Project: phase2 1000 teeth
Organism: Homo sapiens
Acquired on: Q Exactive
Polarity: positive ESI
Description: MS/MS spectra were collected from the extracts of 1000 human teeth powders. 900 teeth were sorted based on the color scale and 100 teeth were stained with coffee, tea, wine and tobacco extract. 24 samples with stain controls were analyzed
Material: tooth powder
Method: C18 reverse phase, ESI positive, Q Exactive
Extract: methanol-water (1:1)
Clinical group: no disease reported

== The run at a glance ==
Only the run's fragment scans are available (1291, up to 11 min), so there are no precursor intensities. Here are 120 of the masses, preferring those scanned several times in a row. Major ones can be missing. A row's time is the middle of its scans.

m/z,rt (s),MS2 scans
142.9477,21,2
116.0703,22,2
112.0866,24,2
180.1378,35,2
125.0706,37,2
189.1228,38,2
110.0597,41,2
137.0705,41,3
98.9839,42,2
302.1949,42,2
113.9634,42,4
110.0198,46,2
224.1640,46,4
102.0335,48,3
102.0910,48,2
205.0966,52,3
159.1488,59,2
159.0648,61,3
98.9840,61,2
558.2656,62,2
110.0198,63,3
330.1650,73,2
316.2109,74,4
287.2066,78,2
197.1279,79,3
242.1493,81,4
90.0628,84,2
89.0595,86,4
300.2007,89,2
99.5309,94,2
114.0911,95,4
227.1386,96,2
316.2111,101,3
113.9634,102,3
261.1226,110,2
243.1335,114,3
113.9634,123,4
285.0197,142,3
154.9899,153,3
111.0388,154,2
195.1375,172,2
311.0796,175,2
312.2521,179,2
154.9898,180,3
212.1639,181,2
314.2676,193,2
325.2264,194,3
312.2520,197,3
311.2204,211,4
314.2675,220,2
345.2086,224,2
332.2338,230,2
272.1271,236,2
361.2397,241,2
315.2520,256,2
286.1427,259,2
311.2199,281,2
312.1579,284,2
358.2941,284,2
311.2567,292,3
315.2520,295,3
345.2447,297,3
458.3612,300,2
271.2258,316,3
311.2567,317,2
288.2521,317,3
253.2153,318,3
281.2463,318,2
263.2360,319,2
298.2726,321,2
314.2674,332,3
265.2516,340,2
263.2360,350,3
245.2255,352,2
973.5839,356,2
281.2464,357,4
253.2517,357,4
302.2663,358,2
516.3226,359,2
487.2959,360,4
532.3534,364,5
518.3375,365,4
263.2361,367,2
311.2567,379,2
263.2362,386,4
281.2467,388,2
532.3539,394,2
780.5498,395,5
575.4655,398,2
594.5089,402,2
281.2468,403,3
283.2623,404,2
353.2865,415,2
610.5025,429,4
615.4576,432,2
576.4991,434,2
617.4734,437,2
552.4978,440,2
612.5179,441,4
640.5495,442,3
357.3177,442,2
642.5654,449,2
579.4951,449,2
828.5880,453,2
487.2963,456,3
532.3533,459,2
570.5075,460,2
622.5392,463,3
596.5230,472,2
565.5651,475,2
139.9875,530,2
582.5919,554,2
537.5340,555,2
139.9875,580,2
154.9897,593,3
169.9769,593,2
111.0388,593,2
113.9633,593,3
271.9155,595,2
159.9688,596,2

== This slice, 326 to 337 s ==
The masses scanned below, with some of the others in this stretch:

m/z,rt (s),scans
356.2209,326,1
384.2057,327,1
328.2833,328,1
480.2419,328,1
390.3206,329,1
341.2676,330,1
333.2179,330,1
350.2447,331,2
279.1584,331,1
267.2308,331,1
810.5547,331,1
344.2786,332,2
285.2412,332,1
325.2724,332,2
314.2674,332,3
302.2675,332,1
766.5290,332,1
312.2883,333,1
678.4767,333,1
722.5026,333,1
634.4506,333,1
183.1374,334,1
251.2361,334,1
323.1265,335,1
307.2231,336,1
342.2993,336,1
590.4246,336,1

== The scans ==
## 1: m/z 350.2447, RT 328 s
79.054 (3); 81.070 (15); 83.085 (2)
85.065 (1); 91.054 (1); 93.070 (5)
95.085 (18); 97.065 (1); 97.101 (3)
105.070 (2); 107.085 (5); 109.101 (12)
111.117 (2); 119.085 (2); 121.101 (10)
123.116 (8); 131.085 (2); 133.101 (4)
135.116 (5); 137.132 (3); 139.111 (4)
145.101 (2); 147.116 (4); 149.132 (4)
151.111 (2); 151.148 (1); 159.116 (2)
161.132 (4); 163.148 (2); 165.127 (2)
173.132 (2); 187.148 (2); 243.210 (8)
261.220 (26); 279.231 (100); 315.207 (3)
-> Ion formula probably C19H37KNO2+. Another ion of the same compound would help confirm this. Estimated probability 0.79.
Peak assignments:
81.070 C6H9+
93.070 C7H9+
95.085 C7H11+
107.085 C8H11+
109.101 C8H13+
135.116 C10H15+
139.111 C9H15O+
147.116 C11H15+
161.132 C12H17+
243.210 C18H27+
261.220 C18H29O+
279.231 C18H31O2+

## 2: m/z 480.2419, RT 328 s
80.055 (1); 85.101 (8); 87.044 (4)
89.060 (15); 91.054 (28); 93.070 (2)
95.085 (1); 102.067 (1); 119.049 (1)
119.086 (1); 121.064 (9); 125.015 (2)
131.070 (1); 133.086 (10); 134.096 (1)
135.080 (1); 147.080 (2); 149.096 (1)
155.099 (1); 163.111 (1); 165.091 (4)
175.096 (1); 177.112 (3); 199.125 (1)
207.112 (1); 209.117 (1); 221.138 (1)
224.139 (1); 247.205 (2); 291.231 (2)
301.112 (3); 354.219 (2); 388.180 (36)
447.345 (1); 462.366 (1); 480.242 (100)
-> Formula only (level 4): ion C21H38NO11+; adduct uncertain.
Peak assignments:
85.101 C6H13+
87.044 C4H7O2+
89.060 C4H9O2+
91.054 C7H7+
93.070 C7H9+
121.064 C8H9O+
133.086 C6H13O3+
147.080 C10H11O+
165.091 C10H13O2+
177.112 C8H17O4+
247.205 C17H27O+
291.231 C19H31O2+
301.112 C10H21O10+
388.180 C14H30NO11+ loss of C7H8
480.242 C21H38NO11+ precursor

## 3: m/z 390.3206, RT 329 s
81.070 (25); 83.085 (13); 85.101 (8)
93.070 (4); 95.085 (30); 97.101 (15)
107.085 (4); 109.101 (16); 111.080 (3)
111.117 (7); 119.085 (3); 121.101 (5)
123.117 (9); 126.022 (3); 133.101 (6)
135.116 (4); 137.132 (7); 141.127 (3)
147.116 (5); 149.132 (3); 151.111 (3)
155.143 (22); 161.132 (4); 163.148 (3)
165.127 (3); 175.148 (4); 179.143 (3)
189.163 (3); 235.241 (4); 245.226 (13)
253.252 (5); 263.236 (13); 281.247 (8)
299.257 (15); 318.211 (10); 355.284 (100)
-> Likely the lipid MG 18:1;O (C21H40O5, [M+NH4]+). Estimated probability 0.74.
Peak assignments:
81.070 C6H9+
83.085 C6H11+
85.101 C6H13+
95.085 C7H11+
97.101 C7H13+
109.101 C8H13+
111.117 C8H15+
133.101 C10H13+
137.132 C10H17+
147.116 C11H15+
155.143 C10H19O+
245.226 C18H29+
253.252 C17H33O+
263.236 C18H31O+
281.247 C18H33O2+
299.257 C18H35O3+ loss of C3H9NO2
355.284 C21H39O4+ loss of H2O + NH3

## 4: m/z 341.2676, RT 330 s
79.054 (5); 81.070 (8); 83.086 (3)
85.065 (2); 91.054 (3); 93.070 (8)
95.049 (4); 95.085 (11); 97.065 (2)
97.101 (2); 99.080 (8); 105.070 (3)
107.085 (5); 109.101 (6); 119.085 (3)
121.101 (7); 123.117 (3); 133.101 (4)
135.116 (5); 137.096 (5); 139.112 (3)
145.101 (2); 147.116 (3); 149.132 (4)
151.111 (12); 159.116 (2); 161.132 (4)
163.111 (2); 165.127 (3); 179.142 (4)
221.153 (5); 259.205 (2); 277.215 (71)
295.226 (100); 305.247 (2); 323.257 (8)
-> Level 3: related to FA 18:2 ethyl ester, with +O2 (+31.9898 Da). That gives C20H36O4 ([M+H]+). The formula is firmer than the structure.
Peak assignments:
79.054 C6H7+
81.070 C6H9+
83.086 C6H11+
91.054 C7H7+
93.070 C7H9+
95.085 C7H11+
97.101 C7H13+
105.070 C8H9+
107.085 C8H11+
109.101 C8H13+
119.085 C9H11+
133.101 C10H13+
135.116 C10H15+
137.096 C9H13O+
139.112 C9H15O+
147.116 C11H15+
149.132 C11H17+
161.132 C12H17+
165.127 C11H17O+
179.142 C12H19O+
277.215 C18H29O2+
295.226 C18H31O3+ loss of C2H6O

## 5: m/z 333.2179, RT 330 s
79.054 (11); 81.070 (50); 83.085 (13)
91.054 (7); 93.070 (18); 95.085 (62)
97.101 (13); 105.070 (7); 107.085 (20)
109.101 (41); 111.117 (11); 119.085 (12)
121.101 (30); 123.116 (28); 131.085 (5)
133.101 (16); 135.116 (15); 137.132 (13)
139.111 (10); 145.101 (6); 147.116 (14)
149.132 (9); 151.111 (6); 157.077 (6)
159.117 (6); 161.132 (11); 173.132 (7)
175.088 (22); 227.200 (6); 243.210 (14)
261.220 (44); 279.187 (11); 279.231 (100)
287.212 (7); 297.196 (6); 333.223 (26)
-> Ion formula probably C19H34KO2+. Another ion of the same compound would help confirm this. Estimated probability 0.74.
Peak assignments:
79.054 C6H7+
81.070 C6H9+
83.085 C6H11+
91.054 C7H7+
93.070 C7H9+
95.085 C7H11+
97.101 C7H13+
105.070 C8H9+
107.085 C8H11+
109.101 C8H13+
111.117 C8H15+
119.085 C9H11+
131.085 C10H11+
133.101 C10H13+
135.116 C10H15+
137.132 C10H17+
139.111 C9H15O+
145.101 C11H13+
147.116 C11H15+
149.132 C11H17+
151.111 C10H15O+
159.117 C12H15+
161.132 C12H17+
173.132 C13H17+
175.088 C10H16K+
227.200 C14H27O2+
243.210 C18H27+
261.220 C18H29O+
279.231 C18H31O2+ loss of CH3K
287.212 C18H32K+ loss of CH2O2
297.196 C19H30K+ loss of 2 H2O

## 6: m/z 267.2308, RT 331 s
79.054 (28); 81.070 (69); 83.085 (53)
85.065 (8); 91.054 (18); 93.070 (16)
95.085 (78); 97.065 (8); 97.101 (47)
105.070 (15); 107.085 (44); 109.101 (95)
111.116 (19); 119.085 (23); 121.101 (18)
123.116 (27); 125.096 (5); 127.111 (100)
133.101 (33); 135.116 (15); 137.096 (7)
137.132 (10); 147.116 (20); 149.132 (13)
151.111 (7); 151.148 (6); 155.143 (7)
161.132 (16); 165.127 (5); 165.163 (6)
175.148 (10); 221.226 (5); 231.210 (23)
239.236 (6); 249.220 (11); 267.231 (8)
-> The ion is C17H31O2+. Estimated probability 0.99.
Peak assignments:
79.054 C6H7+
81.070 C6H9+
83.085 C6H11+
85.065 C5H9O+
91.054 C7H7+
93.070 C7H9+
95.085 C7H11+
97.065 C6H9O+
97.101 C7H13+
105.070 C8H9+
107.085 C8H11+
109.101 C8H13+
111.116 C8H15+
119.085 C9H11+
125.096 C8H13O+
127.111 C8H15O+
133.101 C10H13+
135.116 C10H15+
137.096 C9H13O+
137.132 C10H17+
149.132 C11H17+
151.111 C10H15O+
151.148 C11H19+
155.143 C10H19O+
165.127 C11H17O+
165.163 C12H21+
221.226 C16H29+ loss of CH2O2
231.210 C17H27+ loss of 2 H2O
239.236 C16H31O+ loss of CO
249.220 C17H29O+ loss of H2O
267.231 C17H31O2+ precursor

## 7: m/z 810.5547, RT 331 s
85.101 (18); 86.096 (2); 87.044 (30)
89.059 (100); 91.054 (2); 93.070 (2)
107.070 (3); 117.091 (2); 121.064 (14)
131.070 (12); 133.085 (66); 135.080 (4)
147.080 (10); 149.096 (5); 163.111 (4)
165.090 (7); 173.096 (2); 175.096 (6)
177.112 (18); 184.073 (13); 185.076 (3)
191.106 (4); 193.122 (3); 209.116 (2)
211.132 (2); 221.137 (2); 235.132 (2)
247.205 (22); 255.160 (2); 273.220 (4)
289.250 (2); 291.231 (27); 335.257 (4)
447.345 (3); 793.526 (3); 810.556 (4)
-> Tentatively CCCCCCCCCc1ccc(OCCOCCOCCOCCOCCOCCOCCOCCOCCOCCOCCOCCOCCO)cc1 or a related isomer (C41H76O14, [M+NH4]+). Estimated probability 0.52.
Candidates for C41H76O14 [M+NH4]+, with the chance of each:
CCCCCCCCCc1ccc(OCCOCCOCCOCCOCCOCCOCCOCCOCCOCCOCCOCCOCCO)cc1: 0.23
CCCCCCC(C)(C)c1ccc(OCCOCCOCCOCCOCCOCCOCCOCCOCCOCCOCCOCCOCCO)cc1: 0.05
CCC(C)CCC(CC)c1ccc(OCCOCCOCCOCCOCCOCCOCCOCCOCCOCCOCCOCCOCCO)cc1: 0.05
CCCCCC(C)(CC)c1ccc(OCCOCCOCCOCCOCCOCCOCCOCCOCCOCCOCCOCCOCCO)cc1: 0.03
none of these: 0.64
Peak assignments:
85.101 C6H13+
87.044 C4H7O2+
89.059 C4H9O2+
121.064 C8H9O+
131.070 C6H11O3+
133.085 C6H13O3+
135.080 C9H11O+
147.080 C10H11O+
149.096 C10H13O+
163.111 C11H15O+
165.090 C10H13O2+
175.096 C8H15O4+
177.112 C8H17O4+
247.205 C17H27O+
291.231 C19H31O2+
335.257 C21H35O3+
810.556 C41H80NO14+ precursor

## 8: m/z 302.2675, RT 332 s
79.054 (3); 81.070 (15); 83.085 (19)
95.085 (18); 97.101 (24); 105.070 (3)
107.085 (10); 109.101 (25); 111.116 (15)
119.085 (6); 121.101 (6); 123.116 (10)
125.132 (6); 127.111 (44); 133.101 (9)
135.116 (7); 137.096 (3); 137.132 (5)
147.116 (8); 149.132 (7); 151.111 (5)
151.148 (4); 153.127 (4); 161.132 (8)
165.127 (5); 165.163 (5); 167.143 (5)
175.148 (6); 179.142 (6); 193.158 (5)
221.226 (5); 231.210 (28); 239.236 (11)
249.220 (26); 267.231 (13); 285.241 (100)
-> The ion is C17H36NO3+. Estimated probability 0.99.
Peak assignments:
81.070 C6H9+
83.085 C6H11+
95.085 C7H11+
97.101 C7H13+
107.085 C8H11+
109.101 C8H13+
111.116 C8H15+
119.085 C9H11+
125.132 C9H17+
127.111 C8H15O+
133.101 C10H13+
135.116 C10H15+
137.132 C10H17+
147.116 C11H15+
149.132 C11H17+
151.111 C10H15O+
151.148 C11H19+
161.132 C12H17+
165.127 C11H17O+
165.163 C12H21+
221.226 C16H29+
231.210 C17H27+
239.236 C16H31O+ loss of CH5NO2
249.220 C17H29O+ loss of 2 H2O + NH3
267.231 C17H31O2+ loss of H2O + NH3
285.241 C17H33O3+ loss of NH3

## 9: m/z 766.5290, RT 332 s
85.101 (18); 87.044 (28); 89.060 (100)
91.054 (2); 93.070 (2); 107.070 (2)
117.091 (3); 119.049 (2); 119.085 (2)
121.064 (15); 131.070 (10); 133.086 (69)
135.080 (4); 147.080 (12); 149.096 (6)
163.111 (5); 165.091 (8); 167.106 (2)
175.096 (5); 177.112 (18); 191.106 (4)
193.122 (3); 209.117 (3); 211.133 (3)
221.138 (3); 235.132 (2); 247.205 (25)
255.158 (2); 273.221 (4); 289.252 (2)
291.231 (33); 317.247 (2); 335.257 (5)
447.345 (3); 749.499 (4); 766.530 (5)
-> Tentatively CCCCCCCCCc1ccc(OCCOCCOCCOCCOCCOCCOCCOCCOCCOCCOCCOCCO)cc1 or a related isomer (C39H72O13, [M+NH4]+). Estimated probability 0.52.
Candidates for C39H72O13 [M+NH4]+, with the chance of each:
CCCCCCCCCc1ccc(OCCOCCOCCOCCOCCOCCOCCOCCOCCOCCOCCOCCO)cc1: 0.33
CCCCCCC(C)(C)c1ccc(OCCOCCOCCOCCOCCOCCOCCOCCOCCOCCOCCOCCO)cc1: 0.04
none of these: 0.63
Peak assignments:
85.101 C6H13+
87.044 C4H7O2+
89.060 C4H9O2+
121.064 C8H9O+
131.070 C6H11O3+
133.086 C6H13O3+
135.080 C9H11O+
147.080 C10H11O+
149.096 C10H13O+
163.111 C11H15O+
165.091 C10H13O2+
175.096 C8H15O4+
177.112 C8H17O4+
191.106 C12H15O2+
247.205 C17H27O+
273.221 C19H29O+
291.231 C19H31O2+
335.257 C21H35O3+
766.530 C39H76NO13+ precursor

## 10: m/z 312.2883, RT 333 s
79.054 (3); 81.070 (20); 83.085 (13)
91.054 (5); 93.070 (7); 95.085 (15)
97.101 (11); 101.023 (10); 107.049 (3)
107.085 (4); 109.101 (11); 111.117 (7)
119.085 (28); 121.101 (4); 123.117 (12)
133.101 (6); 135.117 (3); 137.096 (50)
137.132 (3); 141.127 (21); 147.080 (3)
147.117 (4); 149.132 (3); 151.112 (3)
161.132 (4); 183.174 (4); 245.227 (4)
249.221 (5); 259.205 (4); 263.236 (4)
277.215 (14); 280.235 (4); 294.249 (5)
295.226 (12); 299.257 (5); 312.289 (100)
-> The ion is C19H38NO2+. Estimated probability 0.97.
Peak assignments:
79.054 C6H7+
81.070 C6H9+
83.085 C6H11+
91.054 C7H7+
93.070 C7H9+
95.085 C7H11+
97.101 C7H13+
107.049 C7H7O+
107.085 C8H11+
109.101 C8H13+
111.117 C8H15+
119.085 C9H11+
133.101 C10H13+
135.117 C10H15+
137.096 C9H13O+
137.132 C10H17+
141.127 C9H17O+
147.117 C11H15+
149.132 C11H17+
151.112 C10H15O+
161.132 C12H17+
183.174 C12H23O+
245.227 C18H29+
249.221 C17H29O+
263.236 C18H31O+
312.289 C19H38NO2+ precursor

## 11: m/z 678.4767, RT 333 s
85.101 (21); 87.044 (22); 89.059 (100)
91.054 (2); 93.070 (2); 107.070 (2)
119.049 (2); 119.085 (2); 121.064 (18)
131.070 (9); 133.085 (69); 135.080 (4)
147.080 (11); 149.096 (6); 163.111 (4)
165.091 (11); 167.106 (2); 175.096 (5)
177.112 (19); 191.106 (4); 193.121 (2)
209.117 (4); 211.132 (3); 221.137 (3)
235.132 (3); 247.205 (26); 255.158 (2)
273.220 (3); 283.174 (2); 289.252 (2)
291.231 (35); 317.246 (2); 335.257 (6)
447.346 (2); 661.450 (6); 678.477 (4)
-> Tentatively CCCCCCCCCc1ccc(OCCOCCOCCOCCOCCOCCOCCOCCOCCOCCO)cc1 or a related isomer (C35H64O11, [M+NH4]+). Estimated probability 0.52.
Candidates for C35H64O11 [M+NH4]+, with the chance of each:
CCCCCCCCCc1ccc(OCCOCCOCCOCCOCCOCCOCCOCCOCCOCCO)cc1: 0.18
CCCCCCC(C)(C)c1ccc(OCCOCCOCCOCCOCCOCCOCCOCCOCCOCCO)cc1: 0.14
CC(C)CC(C)CC(C)c1ccc(OCCOCCOCCOCCOCCOCCOCCOCCOCCOCCO)cc1: 0.06
none of these: 0.62
Peak assignments:
85.101 C6H13+
87.044 C4H7O2+
89.059 C4H9O2+
121.064 C8H9O+
131.070 C6H11O3+
133.085 C6H13O3+
147.080 C10H11O+
149.096 C10H13O+
163.111 C11H15O+
165.091 C10H13O2+
175.096 C8H15O4+
177.112 C8H17O4+
247.205 C17H27O+
291.231 C19H31O2+
335.257 C21H35O3+
661.450 C35H65O11+ loss of NH3
678.477 C35H68NO11+ precursor

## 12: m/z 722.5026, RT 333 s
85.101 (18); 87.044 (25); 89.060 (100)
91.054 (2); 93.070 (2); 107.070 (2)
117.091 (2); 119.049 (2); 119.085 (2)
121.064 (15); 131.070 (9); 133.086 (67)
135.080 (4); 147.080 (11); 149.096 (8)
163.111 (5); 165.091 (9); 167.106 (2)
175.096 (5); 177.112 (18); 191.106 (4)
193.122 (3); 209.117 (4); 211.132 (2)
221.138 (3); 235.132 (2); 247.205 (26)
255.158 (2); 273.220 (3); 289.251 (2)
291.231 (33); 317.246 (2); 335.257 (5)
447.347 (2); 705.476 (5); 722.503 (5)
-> Tentatively CCCCCCCCCc1ccc(OCCOCCOCCOCCOCCOCCOCCOCCOCCOCCOCCO)cc1 or a related isomer (C37H68O12, [M+NH4]+). Estimated probability 0.52. Class: Phenol ethers.
Candidates for C37H68O12 [M+NH4]+, with the chance of each:
CCCCCCCCCc1ccc(OCCOCCOCCOCCOCCOCCOCCOCCOCCOCCOCCO)cc1: 0.34
CCCCCCC(C)(C)c1ccc(OCCOCCOCCOCCOCCOCCOCCOCCOCCOCCOCCO)cc1: 0.09
CCC(C)CCC(CC)c1ccc(OCCOCCOCCOCCOCCOCCOCCOCCOCCOCCOCCO)cc1: 0.04
none of these: 0.53
Peak assignments:
85.101 C6H13+
87.044 C4H7O2+
89.060 C4H9O2+
121.064 C8H9O+
131.070 C6H11O3+
133.086 C6H13O3+
135.080 C9H11O+
147.080 C10H11O+
149.096 C10H13O+
163.111 C11H15O+
165.091 C10H13O2+
175.096 C8H15O4+
177.112 C8H17O4+
247.205 C17H27O+
291.231 C19H31O2+
335.257 C21H35O3+
705.476 C37H69O12+ loss of NH3
722.503 C37H72NO12+ precursor

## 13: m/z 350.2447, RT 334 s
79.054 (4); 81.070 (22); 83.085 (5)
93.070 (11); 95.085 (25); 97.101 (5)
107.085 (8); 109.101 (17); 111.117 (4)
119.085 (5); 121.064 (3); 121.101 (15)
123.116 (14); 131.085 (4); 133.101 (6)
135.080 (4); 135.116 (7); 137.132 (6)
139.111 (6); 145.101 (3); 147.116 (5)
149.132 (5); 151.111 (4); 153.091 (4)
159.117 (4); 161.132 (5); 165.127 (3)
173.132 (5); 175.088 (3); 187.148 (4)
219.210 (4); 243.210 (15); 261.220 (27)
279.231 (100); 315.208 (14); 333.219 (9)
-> Ion formula probably C19H37KNO2+. Another ion of the same compound would help confirm this. Estimated probability 0.88.
Peak assignments:
81.070 C6H9+
83.085 C6H11+
93.070 C7H9+
95.085 C7H11+
97.101 C7H13+
107.085 C8H11+
109.101 C8H13+
119.085 C9H11+
133.101 C10H13+
135.116 C10H15+
137.132 C10H17+
139.111 C9H15O+
147.116 C11H15+
149.132 C11H17+
159.117 C12H15+
161.132 C12H17+
173.132 C13H17+
219.210 C16H27+
243.210 C18H27+
261.220 C18H29O+
279.231 C18H31O2+
315.208 C19H32KO+ loss of H2O + NH3
333.219 C19H34KO2+ loss of NH3

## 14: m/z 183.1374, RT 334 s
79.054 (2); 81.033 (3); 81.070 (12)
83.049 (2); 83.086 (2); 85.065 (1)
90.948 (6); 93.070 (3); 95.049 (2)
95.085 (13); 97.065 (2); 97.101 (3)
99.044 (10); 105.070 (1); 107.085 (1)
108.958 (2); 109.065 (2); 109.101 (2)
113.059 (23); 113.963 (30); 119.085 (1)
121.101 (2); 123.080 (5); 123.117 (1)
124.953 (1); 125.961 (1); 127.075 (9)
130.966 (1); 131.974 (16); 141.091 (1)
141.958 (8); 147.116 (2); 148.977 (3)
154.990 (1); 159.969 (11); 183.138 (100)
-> C11H19O2+; most likely C11H18O2 as [M+H]+. No structure assigned. Estimated probability 0.89.
Peak assignments:
79.054 C6H7+
81.033 C5H5O+
81.070 C6H9+
83.049 C5H7O+
83.086 C6H11+
93.070 C7H9+ loss of C4H10O2
95.049 C6H7O+ loss of C5H12O
95.085 C7H11+ loss of C4H8O2
97.065 C6H9O+ loss of C5H10O
97.101 C7H13+ loss of C4H6O2
99.044 C5H7O2+ loss of C6H12
105.070 C8H9+
109.065 C7H9O+ loss of C4H10O
109.101 C8H13+ loss of C3H6O2
113.059 C6H9O2+ loss of C5H10
119.085 C9H11+
123.080 C8H11O+ loss of C3H8O
127.075 C7H11O2+ loss of C4H8
141.091 C8H13O2+ loss of C3H6
147.116 C11H15+ loss of 2 H2O
183.138 C11H19O2+ precursor

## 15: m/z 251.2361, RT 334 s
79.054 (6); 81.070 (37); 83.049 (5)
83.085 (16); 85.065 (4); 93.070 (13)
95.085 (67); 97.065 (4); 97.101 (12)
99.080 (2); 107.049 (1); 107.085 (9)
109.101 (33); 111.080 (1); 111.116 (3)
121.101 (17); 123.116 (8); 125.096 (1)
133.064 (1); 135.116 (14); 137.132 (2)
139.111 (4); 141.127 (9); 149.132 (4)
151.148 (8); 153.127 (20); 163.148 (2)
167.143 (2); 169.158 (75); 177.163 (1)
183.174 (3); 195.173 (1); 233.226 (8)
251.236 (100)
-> The ion is C17H31O+. Estimated probability 0.99.
Peak assignments:
79.054 C6H7+
81.070 C6H9+
83.049 C5H7O+
83.085 C6H11+
85.065 C5H9O+
93.070 C7H9+
95.085 C7H11+
97.065 C6H9O+
97.101 C7H13+
107.085 C8H11+
109.101 C8H13+
135.116 C10H15+
139.111 C9H15O+
141.127 C9H17O+
149.132 C11H17+
151.148 C11H19+
153.127 C10H17O+ loss of C7H14
169.158 C11H21O+ loss of C6H10
233.226 C17H29+ loss of H2O
251.236 C17H31O+ precursor

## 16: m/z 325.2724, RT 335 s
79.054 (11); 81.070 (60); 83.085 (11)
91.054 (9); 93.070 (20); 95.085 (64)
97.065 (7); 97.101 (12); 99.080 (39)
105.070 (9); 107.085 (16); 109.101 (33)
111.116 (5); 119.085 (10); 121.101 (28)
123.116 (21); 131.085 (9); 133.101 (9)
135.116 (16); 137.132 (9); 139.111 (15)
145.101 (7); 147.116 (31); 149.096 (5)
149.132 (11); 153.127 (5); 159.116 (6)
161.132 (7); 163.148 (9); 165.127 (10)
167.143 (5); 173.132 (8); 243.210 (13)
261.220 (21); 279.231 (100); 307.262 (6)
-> The ion is C20H37O3+. Estimated probability 1.00.
Peak assignments:
79.054 C6H7+
81.070 C6H9+
83.085 C6H11+
91.054 C7H7+
93.070 C7H9+
95.085 C7H11+
97.065 C6H9O+
97.101 C7H13+
99.080 C6H11O+
105.070 C8H9+
107.085 C8H11+
109.101 C8H13+
111.116 C8H15+
119.085 C9H11+
131.085 C10H11+
133.101 C10H13+
135.116 C10H15+
137.132 C10H17+
139.111 C9H15O+
145.101 C11H13+
147.116 C11H15+
149.096 C10H13O+
149.132 C11H17+
153.127 C10H17O+
159.116 C12H15+
161.132 C12H17+
163.148 C12H19+
165.127 C11H17O+
167.143 C11H19O+
173.132 C13H17+
243.210 C18H27+
261.220 C18H29O+
279.231 C18H31O2+ loss of C2H6O
307.262 C20H35O2+ loss of H2O

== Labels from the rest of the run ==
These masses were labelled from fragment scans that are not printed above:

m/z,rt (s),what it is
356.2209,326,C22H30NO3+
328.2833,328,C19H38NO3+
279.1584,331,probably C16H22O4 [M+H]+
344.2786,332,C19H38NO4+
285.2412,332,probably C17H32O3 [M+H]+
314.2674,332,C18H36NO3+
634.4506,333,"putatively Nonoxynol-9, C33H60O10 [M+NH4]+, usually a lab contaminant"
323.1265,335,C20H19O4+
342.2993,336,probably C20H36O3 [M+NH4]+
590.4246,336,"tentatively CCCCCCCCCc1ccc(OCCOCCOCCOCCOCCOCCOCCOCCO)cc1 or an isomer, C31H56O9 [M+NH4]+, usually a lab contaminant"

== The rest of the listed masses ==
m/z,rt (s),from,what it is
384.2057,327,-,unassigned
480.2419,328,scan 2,C21H38NO11+
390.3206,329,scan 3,"likely MG 18:1;O, C21H40O5 [M+NH4]+"
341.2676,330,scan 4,probably C20H36O4 [M+H]+
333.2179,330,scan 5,tentatively C19H34KO2+
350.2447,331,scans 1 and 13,tentatively C19H37KNO2+
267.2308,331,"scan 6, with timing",probably [M+H-H2O]+ of the molecule that gives 285.2412 (C17H32O3)
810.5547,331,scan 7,"tentatively CCCCCCCCCc1ccc(OCCOCCOCCOCCOCCOCCOCCOCCOCCOCCOCCOCCOCCO)cc1 or an isomer, C41H76O14 [M+NH4]+, usually a lab contaminant"
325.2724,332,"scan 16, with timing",probably [M+H]+ of the molecule that gives 342.2993 (C20H36O3)
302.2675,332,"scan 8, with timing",probably [M+NH4]+ of the molecule that gives 285.2412 (C17H32O3)
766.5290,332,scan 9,"tentatively CCCCCCCCCc1ccc(OCCOCCOCCOCCOCCOCCOCCOCCOCCOCCOCCOCCO)cc1 or an isomer, C39H72O13 [M+NH4]+, usually a lab contaminant"
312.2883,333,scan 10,C19H38NO2+
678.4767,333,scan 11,"tentatively CCCCCCCCCc1ccc(OCCOCCOCCOCCOCCOCCOCCOCCOCCOCCO)cc1 or an isomer, C35H64O11 [M+NH4]+, usually a lab contaminant"
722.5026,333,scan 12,"tentatively CCCCCCCCCc1ccc(OCCOCCOCCOCCOCCOCCOCCOCCOCCOCCOCCO)cc1 or an isomer, C37H68O12 [M+NH4]+, usually a lab contaminant"
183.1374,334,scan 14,probably C11H18O2 [M+H]+
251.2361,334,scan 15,C17H31O+
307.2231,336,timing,probably [M+Na]+ of the molecule that gives 285.2412 (C17H32O3)

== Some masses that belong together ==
- At 332 s, 4 masses probably come from one molecule, C17H32O3: 285.2412 [M+H]+, 307.2231 [M+Na]+, 302.2675 [M+NH4]+ and 267.2308 [M+H-H2O]+.
- At 336 s, 2 masses probably come from one molecule, C20H36O3: 342.2993 [M+NH4]+ and 325.2724 [M+H]+.